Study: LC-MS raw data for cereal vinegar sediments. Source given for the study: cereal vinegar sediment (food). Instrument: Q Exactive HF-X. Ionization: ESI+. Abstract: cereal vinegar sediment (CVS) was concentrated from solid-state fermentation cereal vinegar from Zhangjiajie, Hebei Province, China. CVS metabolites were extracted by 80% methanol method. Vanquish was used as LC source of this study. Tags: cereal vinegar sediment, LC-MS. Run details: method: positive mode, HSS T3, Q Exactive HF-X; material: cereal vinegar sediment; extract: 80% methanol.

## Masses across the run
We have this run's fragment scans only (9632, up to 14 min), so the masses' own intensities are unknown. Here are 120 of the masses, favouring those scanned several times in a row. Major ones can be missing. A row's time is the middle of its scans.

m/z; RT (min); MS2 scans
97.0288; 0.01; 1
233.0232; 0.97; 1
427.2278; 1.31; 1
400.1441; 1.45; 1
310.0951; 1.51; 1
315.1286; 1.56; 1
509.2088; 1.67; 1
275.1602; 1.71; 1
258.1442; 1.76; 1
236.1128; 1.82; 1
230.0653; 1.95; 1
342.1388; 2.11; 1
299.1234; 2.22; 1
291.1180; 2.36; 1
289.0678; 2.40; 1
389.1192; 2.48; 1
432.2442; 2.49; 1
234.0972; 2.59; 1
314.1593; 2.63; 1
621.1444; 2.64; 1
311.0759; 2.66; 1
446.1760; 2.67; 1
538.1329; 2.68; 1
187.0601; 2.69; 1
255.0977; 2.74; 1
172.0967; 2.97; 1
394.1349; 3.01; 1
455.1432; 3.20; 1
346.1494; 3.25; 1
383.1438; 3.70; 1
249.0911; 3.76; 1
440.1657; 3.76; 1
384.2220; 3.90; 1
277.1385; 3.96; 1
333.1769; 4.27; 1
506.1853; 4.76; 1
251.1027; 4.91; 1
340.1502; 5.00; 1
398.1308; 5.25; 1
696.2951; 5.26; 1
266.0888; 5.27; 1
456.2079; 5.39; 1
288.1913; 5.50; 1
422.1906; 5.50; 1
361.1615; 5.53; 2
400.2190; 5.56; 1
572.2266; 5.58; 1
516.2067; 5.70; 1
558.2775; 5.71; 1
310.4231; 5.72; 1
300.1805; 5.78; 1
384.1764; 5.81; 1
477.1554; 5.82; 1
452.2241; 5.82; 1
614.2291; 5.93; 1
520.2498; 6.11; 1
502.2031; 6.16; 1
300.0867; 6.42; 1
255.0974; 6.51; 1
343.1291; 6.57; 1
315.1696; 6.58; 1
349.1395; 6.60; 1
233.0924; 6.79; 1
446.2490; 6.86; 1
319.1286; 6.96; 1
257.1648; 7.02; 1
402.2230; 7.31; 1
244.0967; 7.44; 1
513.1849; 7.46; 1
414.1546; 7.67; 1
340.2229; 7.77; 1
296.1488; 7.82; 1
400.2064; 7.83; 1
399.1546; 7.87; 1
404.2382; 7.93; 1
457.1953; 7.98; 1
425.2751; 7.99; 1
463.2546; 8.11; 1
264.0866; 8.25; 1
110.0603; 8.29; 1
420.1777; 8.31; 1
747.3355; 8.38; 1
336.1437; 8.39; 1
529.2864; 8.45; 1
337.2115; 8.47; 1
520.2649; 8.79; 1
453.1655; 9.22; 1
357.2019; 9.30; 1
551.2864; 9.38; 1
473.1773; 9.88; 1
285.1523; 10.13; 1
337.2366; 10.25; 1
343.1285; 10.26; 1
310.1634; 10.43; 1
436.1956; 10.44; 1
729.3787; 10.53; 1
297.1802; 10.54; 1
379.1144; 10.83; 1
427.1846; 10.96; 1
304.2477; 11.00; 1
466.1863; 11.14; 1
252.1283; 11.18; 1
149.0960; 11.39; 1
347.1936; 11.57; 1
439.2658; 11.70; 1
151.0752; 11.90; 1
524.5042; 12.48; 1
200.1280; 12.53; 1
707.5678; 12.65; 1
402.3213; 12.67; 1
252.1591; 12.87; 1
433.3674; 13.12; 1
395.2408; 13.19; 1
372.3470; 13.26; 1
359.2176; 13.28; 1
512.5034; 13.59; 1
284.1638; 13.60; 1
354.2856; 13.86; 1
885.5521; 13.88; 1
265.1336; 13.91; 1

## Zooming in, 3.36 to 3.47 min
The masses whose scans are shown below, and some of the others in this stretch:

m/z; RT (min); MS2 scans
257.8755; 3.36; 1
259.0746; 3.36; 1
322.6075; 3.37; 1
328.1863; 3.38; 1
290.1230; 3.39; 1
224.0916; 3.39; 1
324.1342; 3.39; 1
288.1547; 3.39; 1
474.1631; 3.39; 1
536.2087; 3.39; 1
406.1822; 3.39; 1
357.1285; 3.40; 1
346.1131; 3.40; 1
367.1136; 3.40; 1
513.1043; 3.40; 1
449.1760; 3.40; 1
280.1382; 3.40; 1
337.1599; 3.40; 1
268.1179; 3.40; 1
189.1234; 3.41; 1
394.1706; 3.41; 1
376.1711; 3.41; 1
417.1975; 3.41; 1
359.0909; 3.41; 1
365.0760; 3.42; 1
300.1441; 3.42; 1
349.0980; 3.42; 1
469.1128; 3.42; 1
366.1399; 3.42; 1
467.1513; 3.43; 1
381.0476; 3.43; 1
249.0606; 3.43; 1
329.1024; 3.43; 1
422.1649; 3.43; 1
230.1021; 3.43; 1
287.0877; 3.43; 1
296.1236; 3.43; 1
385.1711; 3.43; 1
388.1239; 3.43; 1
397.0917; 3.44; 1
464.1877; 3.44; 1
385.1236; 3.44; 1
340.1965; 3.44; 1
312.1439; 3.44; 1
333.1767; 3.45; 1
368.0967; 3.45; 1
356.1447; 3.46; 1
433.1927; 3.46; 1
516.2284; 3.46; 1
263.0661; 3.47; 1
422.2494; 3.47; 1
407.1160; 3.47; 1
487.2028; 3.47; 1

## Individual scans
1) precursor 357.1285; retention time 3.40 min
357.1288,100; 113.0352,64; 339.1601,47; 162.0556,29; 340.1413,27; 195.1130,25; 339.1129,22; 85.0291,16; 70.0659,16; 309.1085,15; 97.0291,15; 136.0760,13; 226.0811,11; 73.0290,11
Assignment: Fragments with one fitting formula: 136.0760 C8H10NO+, 113.0352 C4H5N2O2+, 97.0291 C5H5O2+, 85.0291 C4H5O2+, 73.0290 C3H5O2+, 70.0659 C4H8N+.

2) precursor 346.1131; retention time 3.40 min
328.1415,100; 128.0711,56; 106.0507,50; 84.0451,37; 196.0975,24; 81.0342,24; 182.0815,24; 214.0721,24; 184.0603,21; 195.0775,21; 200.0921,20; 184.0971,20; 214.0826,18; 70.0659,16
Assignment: Tentative composition C14H20NO9+. Another ion of the same compound would help confirm this. Estimated probability 0.57.
Assigned peaks:
214.0721: C9H12NO5+
200.0921: C9H14NO4+
196.0975: C10H14NO3+
184.0971: C9H14NO3+
184.0603: C8H10NO4+
182.0815: C9H12NO3+
128.0711: C6H10NO2+
106.0507: C3H8NO3+
84.0451: C4H6NO+
81.0342: C5H5O+
70.0659: C4H8N+

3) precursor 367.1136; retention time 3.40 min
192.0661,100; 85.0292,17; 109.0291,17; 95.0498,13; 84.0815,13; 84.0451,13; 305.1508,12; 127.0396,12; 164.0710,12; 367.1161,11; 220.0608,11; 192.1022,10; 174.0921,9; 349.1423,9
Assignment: Precursor ion composition C16H19N2O8+; no structure assigned.
Assigned peaks:
367.1161: precursor
220.0608: C11H10NO4+
192.1022: C11H14NO2+
192.0661: C10H10NO3+
174.0921: C11H12NO+
164.0710: C9H10NO2+
127.0396: C6H7O3+
109.0291: C6H5O2+
95.0498: C6H7O+
85.0292: C4H5O2+
84.0815: C5H10N+
84.0451: C4H6NO+

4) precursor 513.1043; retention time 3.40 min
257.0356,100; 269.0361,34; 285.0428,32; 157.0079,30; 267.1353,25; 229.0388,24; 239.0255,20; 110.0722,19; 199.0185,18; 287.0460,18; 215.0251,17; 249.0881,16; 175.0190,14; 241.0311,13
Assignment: Fragments with one fitting formula: 110.0722 C5H8N3+.

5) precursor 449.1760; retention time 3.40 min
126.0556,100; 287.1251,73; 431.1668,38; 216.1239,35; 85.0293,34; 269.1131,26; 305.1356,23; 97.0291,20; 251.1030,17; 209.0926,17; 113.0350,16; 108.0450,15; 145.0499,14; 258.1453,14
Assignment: Tentative composition C18H29N2O11+. Estimated probability 0.82.
Assigned peaks:
431.1668: C18H27N2O10+ (H2O lost)
305.1356: C12H21N2O7+
287.1251: C12H19N2O6+
251.1030: C12H15N2O4+
216.1239: C10H18NO4+
209.0926: C10H13N2O3+
145.0499: C6H9O4+
126.0556: C6H8NO2+
113.0350: C4H5N2O2+
108.0450: C6H6NO+
97.0291: C5H5O2+
85.0293: C4H5O2+

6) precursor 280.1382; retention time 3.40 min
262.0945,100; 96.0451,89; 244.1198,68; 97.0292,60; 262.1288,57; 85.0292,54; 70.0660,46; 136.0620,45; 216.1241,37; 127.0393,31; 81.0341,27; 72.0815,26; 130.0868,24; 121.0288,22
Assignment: C11H22NO7+; most likely C11H21NO7 as [M+H]+. No structure assigned. Estimated probability 0.73.
Assigned peaks:
262.1288: C11H20NO6+ (H2O lost)
244.1198: C11H18NO5+ (2 H2O lost)
216.1241: C10H18NO4+ (CH2O2 + H2O lost)
136.0620: C4H10NO4+
130.0868: C6H12NO2+
127.0393: C6H7O3+
121.0288: C7H5O2+
97.0292: C5H5O2+
96.0451: C5H6NO+
85.0292: C4H5O2+
81.0341: C5H5O+
72.0815: C4H10N+
70.0660: C4H8N+

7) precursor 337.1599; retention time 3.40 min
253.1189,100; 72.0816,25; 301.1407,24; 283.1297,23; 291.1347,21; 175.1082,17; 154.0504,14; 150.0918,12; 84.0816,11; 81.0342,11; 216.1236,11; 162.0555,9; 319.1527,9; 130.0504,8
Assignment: C13H25N2O8+; most likely C13H24N2O8 as [M+H]+. No structure assigned. Estimated probability 0.99. Class: Carboxylic acids and derivatives.
Assigned peaks:
301.1407: C13H21N2O6+ (2 H2O lost)
283.1297: C13H19N2O5+ (3 H2O lost)
253.1189: C12H17N2O4+
216.1236: C10H18NO4+
175.1082: C7H15N2O3+
162.0555: C9H8NO2+
154.0504: C7H8NO3+
150.0918: C9H12NO+
130.0504: C5H8NO3+
84.0816: C5H10N+
81.0342: C5H5O+
72.0816: C4H10N+

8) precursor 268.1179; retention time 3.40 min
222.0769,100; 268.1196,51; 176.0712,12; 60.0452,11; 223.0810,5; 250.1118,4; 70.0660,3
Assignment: Tentative composition C13H18NO5+. A better scan would help confirm this. Estimated probability 0.71.
Assigned peaks:
268.1196: precursor
222.0769: C11H12NO4+ (C2H6O lost)
176.0712: C10H10NO2+ (C3H8O3 lost)
60.0452: C2H6NO+

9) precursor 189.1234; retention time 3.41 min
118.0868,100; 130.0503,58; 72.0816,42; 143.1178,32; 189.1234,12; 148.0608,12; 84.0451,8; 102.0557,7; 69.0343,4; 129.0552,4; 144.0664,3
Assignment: C8H17N2O3+; most likely C8H16N2O3 as [M+H]+. No structure assigned. Estimated probability 0.72.
Assigned peaks:
189.1234: precursor
143.1178: C7H15N2O+ (CH2O2 lost)
130.0503: C5H8NO3+ (C3H9N lost)
118.0868: C5H12NO2+ (C3H5NO lost)
102.0557: C4H8NO2+ (C4H9NO lost)
84.0451: C4H6NO+
72.0816: C4H10N+

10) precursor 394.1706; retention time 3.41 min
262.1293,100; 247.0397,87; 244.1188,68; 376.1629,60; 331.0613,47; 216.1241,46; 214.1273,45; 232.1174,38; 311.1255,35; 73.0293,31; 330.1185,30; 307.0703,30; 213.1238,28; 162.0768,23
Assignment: Tentative composition C16H28NO10+. Estimated probability 0.84.
Assigned peaks:
376.1629: C16H26NO9+ (H2O lost)
262.1293: C11H20NO6+
244.1188: C11H18NO5+
216.1241: C10H18NO4+
162.0768: C6H12NO4+
73.0293: C3H5O2+

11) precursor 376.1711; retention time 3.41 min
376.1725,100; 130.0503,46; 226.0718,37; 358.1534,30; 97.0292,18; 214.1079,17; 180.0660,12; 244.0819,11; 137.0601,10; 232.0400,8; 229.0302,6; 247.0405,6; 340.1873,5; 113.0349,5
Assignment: Fragments with one fitting formula: 130.0503 C5H8NO3+, 113.0349 C4H5N2O2+, 97.0292 C5H5O2+.

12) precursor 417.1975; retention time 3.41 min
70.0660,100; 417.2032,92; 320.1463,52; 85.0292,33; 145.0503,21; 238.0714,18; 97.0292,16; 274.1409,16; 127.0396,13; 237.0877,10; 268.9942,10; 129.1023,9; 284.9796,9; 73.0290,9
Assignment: Formula candidates: C17H29N4O8+ 0.87. If right, neutral C17H28N4O8, [M+H]+. If C17H29N4O8+: assigned ions: 320.1463 C12H22N3O7+, 274.1409 C11H20N3O5+, 238.0714 C11H12NO5+, 237.0877 C11H13N2O4+, 145.0503 C6H9O4+, 129.1023 C6H13N2O+, 127.0396 C6H7O3+, 97.0292 C5H5O2+, 85.0292 C4H5O2+, 73.0290 C3H5O2+, 70.0660 C4H8N+.

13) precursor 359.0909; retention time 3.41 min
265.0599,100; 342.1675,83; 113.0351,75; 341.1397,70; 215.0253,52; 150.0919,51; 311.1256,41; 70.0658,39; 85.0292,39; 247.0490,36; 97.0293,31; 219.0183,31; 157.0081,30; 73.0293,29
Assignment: Fragments with one fitting formula: 150.0919 C9H12NO+, 113.0351 C4H5N2O2+, 97.0293 C5H5O2+, 85.0292 C4H5O2+, 70.0658 C4H8N+.

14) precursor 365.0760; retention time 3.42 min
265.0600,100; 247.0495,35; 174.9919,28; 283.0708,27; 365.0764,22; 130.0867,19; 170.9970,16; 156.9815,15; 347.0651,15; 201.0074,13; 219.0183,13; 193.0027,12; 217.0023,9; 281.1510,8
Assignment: Precursor loses C6H10O4 to 219.0183. Fragments with one fitting formula: 130.0867 C6H12NO2+.

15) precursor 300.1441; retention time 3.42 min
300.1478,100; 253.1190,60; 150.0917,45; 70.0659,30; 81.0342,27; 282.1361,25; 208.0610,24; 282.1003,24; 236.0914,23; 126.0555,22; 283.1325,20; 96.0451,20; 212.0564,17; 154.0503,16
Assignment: Precursor loses H2O to 282.1361. Fragments with one fitting formula: 154.0503 C7H8NO3+, 150.0917 C9H12NO+, 126.0555 C6H8NO2+, 96.0451 C5H6NO+, 81.0342 C5H5O+, 70.0659 C4H8N+.

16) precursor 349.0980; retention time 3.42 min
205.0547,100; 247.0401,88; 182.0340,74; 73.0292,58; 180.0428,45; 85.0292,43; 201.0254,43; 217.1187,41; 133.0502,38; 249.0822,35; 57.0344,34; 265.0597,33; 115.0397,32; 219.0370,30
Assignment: Fragments with one fitting formula: 133.0502 C5H9O4+, 115.0397 C5H7O3+, 85.0292 C4H5O2+, 73.0292 C3H5O2+.

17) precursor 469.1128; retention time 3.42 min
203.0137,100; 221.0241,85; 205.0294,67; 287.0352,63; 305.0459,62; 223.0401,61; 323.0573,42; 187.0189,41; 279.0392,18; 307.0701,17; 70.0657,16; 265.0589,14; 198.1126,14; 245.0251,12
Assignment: Precursor loses C6H10O4 to 323.0573. Fragments with one fitting formula: 70.0657 C4H8N+.

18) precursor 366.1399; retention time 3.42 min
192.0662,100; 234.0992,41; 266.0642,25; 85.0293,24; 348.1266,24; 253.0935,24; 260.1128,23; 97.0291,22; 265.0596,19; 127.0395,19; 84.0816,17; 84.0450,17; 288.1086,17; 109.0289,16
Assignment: Tentative composition C14H24NO10+. Estimated probability 0.68.
Assigned peaks:
288.1086: C12H18NO7+ (C2H6O3 lost)
265.0596: C12H11NO6+•
253.0935: C9H17O8+
234.0992: C9H16NO6+
192.0662: C10H10NO3+
127.0395: C6H7O3+
109.0289: C6H5O2+
97.0291: C5H5O2+
85.0293: C4H5O2+
84.0816: C5H10N+
84.0450: C4H6NO+

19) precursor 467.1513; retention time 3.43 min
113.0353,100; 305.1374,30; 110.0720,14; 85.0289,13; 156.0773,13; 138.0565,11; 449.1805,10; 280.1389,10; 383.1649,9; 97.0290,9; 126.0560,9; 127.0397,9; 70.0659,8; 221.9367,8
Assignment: Fragments with one fitting formula: 156.0773 C6H10N3O2+, 127.0397 C6H7O3+, 126.0560 C6H8NO2+, 113.0353 C4H5N2O2+, 110.0720 C5H8N3+, 97.0290 C5H5O2+, 85.0289 C4H5O2+, 70.0659 C4H8N+.

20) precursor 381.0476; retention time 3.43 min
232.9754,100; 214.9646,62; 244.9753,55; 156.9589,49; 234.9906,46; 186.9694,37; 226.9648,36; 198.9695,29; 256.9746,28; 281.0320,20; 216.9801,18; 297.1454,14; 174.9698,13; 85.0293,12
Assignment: Precursor loses C6H10O4 to 234.9906. Fragments with one fitting formula: 85.0293 C4H5O2+.

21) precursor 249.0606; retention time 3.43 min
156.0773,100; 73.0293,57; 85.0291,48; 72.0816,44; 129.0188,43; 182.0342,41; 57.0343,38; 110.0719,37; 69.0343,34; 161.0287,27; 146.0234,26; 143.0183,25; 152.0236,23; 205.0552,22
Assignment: Tentative composition C9H13O8+.

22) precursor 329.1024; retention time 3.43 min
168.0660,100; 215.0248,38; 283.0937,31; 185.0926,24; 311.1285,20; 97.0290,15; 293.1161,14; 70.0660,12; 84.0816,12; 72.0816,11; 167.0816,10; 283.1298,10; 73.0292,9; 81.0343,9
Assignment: Fragments with one fitting formula: 168.0660 C8H10NO3+, 97.0290 C5H5O2+, 84.0816 C5H10N+, 81.0343 C5H5O+, 73.0292 C3H5O2+, 72.0816 C4H10N+, 70.0660 C4H8N+.

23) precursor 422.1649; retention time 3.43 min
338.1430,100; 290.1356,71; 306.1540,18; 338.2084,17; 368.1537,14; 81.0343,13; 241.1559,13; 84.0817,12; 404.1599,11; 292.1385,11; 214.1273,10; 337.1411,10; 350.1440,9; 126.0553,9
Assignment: Fragments with one fitting formula: 126.0553 C6H8NO2+, 81.0343 C5H5O+.

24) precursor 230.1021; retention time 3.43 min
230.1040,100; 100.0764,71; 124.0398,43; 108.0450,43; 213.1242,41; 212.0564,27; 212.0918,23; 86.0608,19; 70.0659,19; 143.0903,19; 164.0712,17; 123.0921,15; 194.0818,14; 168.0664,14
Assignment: Composition C10H16NO5+; not identified further. Estimated probability 1.00.
Assigned peaks:
230.1040: precursor
212.0918: C10H14NO4+ (H2O lost)
194.0818: C10H12NO3+ (2 H2O lost)
168.0664: C8H10NO3+ (C2H6O2 lost)
164.0712: C9H10NO2+
124.0398: C6H6NO2+
108.0450: C6H6NO+
100.0764: C5H10NO+
86.0608: C4H8NO+
70.0659: C4H8N+

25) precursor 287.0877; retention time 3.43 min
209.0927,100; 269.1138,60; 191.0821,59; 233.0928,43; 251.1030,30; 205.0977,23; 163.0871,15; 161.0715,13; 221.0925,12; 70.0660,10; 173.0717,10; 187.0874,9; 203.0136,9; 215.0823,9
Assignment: Probably not a sample metabolite as such: calcium adduct ion, CaC8H20N2O5Na+. Estimated probability 0.54.

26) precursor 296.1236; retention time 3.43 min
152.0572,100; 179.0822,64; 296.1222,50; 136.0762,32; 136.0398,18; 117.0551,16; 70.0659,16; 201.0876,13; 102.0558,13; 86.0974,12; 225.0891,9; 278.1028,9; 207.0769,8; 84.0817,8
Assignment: Fragments with one fitting formula: 136.0762 C8H10NO+, 117.0551 C5H9O3+, 102.0558 C4H8NO2+, 84.0817 C5H10N+, 70.0659 C4H8N+.

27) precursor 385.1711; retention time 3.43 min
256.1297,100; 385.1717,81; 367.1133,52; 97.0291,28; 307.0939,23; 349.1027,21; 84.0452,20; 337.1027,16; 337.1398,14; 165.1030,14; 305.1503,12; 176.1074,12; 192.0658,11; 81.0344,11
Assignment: Precursor loses C5H7NO3 to 256.1297. Fragments with one fitting formula: 165.1030 C9H13N2O+, 97.0291 C5H5O2+, 84.0452 C4H6NO+.

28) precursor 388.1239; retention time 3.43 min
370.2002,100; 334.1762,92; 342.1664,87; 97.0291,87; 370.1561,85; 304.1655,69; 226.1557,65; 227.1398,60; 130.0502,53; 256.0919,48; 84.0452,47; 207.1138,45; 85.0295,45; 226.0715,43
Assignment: Tentative composition C16H22NO10+.

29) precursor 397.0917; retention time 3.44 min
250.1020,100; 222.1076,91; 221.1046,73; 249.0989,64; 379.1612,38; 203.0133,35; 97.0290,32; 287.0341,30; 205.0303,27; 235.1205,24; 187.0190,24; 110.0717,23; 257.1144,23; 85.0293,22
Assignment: Fragments with one fitting formula: 110.0717 C5H8N3+, 97.0290 C5H5O2+, 85.0293 C4H5O2+.

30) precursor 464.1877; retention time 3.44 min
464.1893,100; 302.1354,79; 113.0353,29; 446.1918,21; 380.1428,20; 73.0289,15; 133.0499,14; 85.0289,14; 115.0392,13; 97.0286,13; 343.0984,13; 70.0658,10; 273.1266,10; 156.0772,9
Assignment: Precursor loses C6H10O5 to 302.1354. Fragments with one fitting formula: 156.0772 C6H10N3O2+, 133.0499 C5H9O4+, 115.0392 C5H7O3+, 113.0353 C4H5N2O2+, 97.0286 C5H5O2+, 85.0289 C4H5O2+, 73.0289 C3H5O2+, 70.0658 C4H8N+.

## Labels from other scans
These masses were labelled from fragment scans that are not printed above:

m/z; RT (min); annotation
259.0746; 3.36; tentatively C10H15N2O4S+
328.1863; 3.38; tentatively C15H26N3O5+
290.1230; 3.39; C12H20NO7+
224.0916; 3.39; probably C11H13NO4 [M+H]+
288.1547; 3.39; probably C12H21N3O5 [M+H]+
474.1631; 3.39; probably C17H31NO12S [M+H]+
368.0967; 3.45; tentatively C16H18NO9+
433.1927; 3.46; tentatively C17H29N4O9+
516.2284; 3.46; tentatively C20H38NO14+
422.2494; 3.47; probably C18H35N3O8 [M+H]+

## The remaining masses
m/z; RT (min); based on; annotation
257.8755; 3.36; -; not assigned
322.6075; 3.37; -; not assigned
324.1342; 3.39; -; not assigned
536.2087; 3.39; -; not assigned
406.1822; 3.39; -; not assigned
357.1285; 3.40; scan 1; not assigned
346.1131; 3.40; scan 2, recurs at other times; tentatively C14H20NO9+ (perhaps background, or a peak's tail)
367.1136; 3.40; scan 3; C16H19N2O8+
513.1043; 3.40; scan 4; not assigned
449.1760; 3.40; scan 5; tentatively C18H29N2O11+
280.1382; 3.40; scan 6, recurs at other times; probably C11H21NO7 [M+H]+ (perhaps background, or a peak's tail)
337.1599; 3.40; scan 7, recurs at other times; probably C13H24N2O8 [M+H]+ (perhaps background, or a peak's tail)
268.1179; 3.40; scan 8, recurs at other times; tentatively C13H18NO5+ (perhaps background, or a peak's tail)
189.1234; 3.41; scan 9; probably C8H16N2O3 [M+H]+
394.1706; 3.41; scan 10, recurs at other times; tentatively C16H28NO10+ (perhaps background, or a peak's tail)
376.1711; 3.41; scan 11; not assigned
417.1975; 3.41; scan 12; not assigned
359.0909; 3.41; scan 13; not assigned
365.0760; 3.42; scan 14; not assigned
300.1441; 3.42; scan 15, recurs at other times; not assigned (perhaps background, or a peak's tail)
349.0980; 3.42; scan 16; not assigned
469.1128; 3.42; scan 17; not assigned
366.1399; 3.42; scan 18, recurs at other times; tentatively C14H24NO10+ (perhaps background, or a peak's tail)
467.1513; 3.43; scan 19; not assigned
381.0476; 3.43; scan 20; not assigned
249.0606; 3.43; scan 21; tentatively C9H13O8+
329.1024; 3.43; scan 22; not assigned
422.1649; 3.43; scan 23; not assigned
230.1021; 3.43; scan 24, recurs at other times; C10H16NO5+ (perhaps background, or a peak's tail)
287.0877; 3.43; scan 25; probably a calcium adduct ion
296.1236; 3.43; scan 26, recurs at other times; not assigned (perhaps background, or a peak's tail)
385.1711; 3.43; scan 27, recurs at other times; not assigned (perhaps background, or a peak's tail)
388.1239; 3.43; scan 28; tentatively C16H22NO10+
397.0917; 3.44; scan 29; not assigned
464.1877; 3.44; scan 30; not assigned
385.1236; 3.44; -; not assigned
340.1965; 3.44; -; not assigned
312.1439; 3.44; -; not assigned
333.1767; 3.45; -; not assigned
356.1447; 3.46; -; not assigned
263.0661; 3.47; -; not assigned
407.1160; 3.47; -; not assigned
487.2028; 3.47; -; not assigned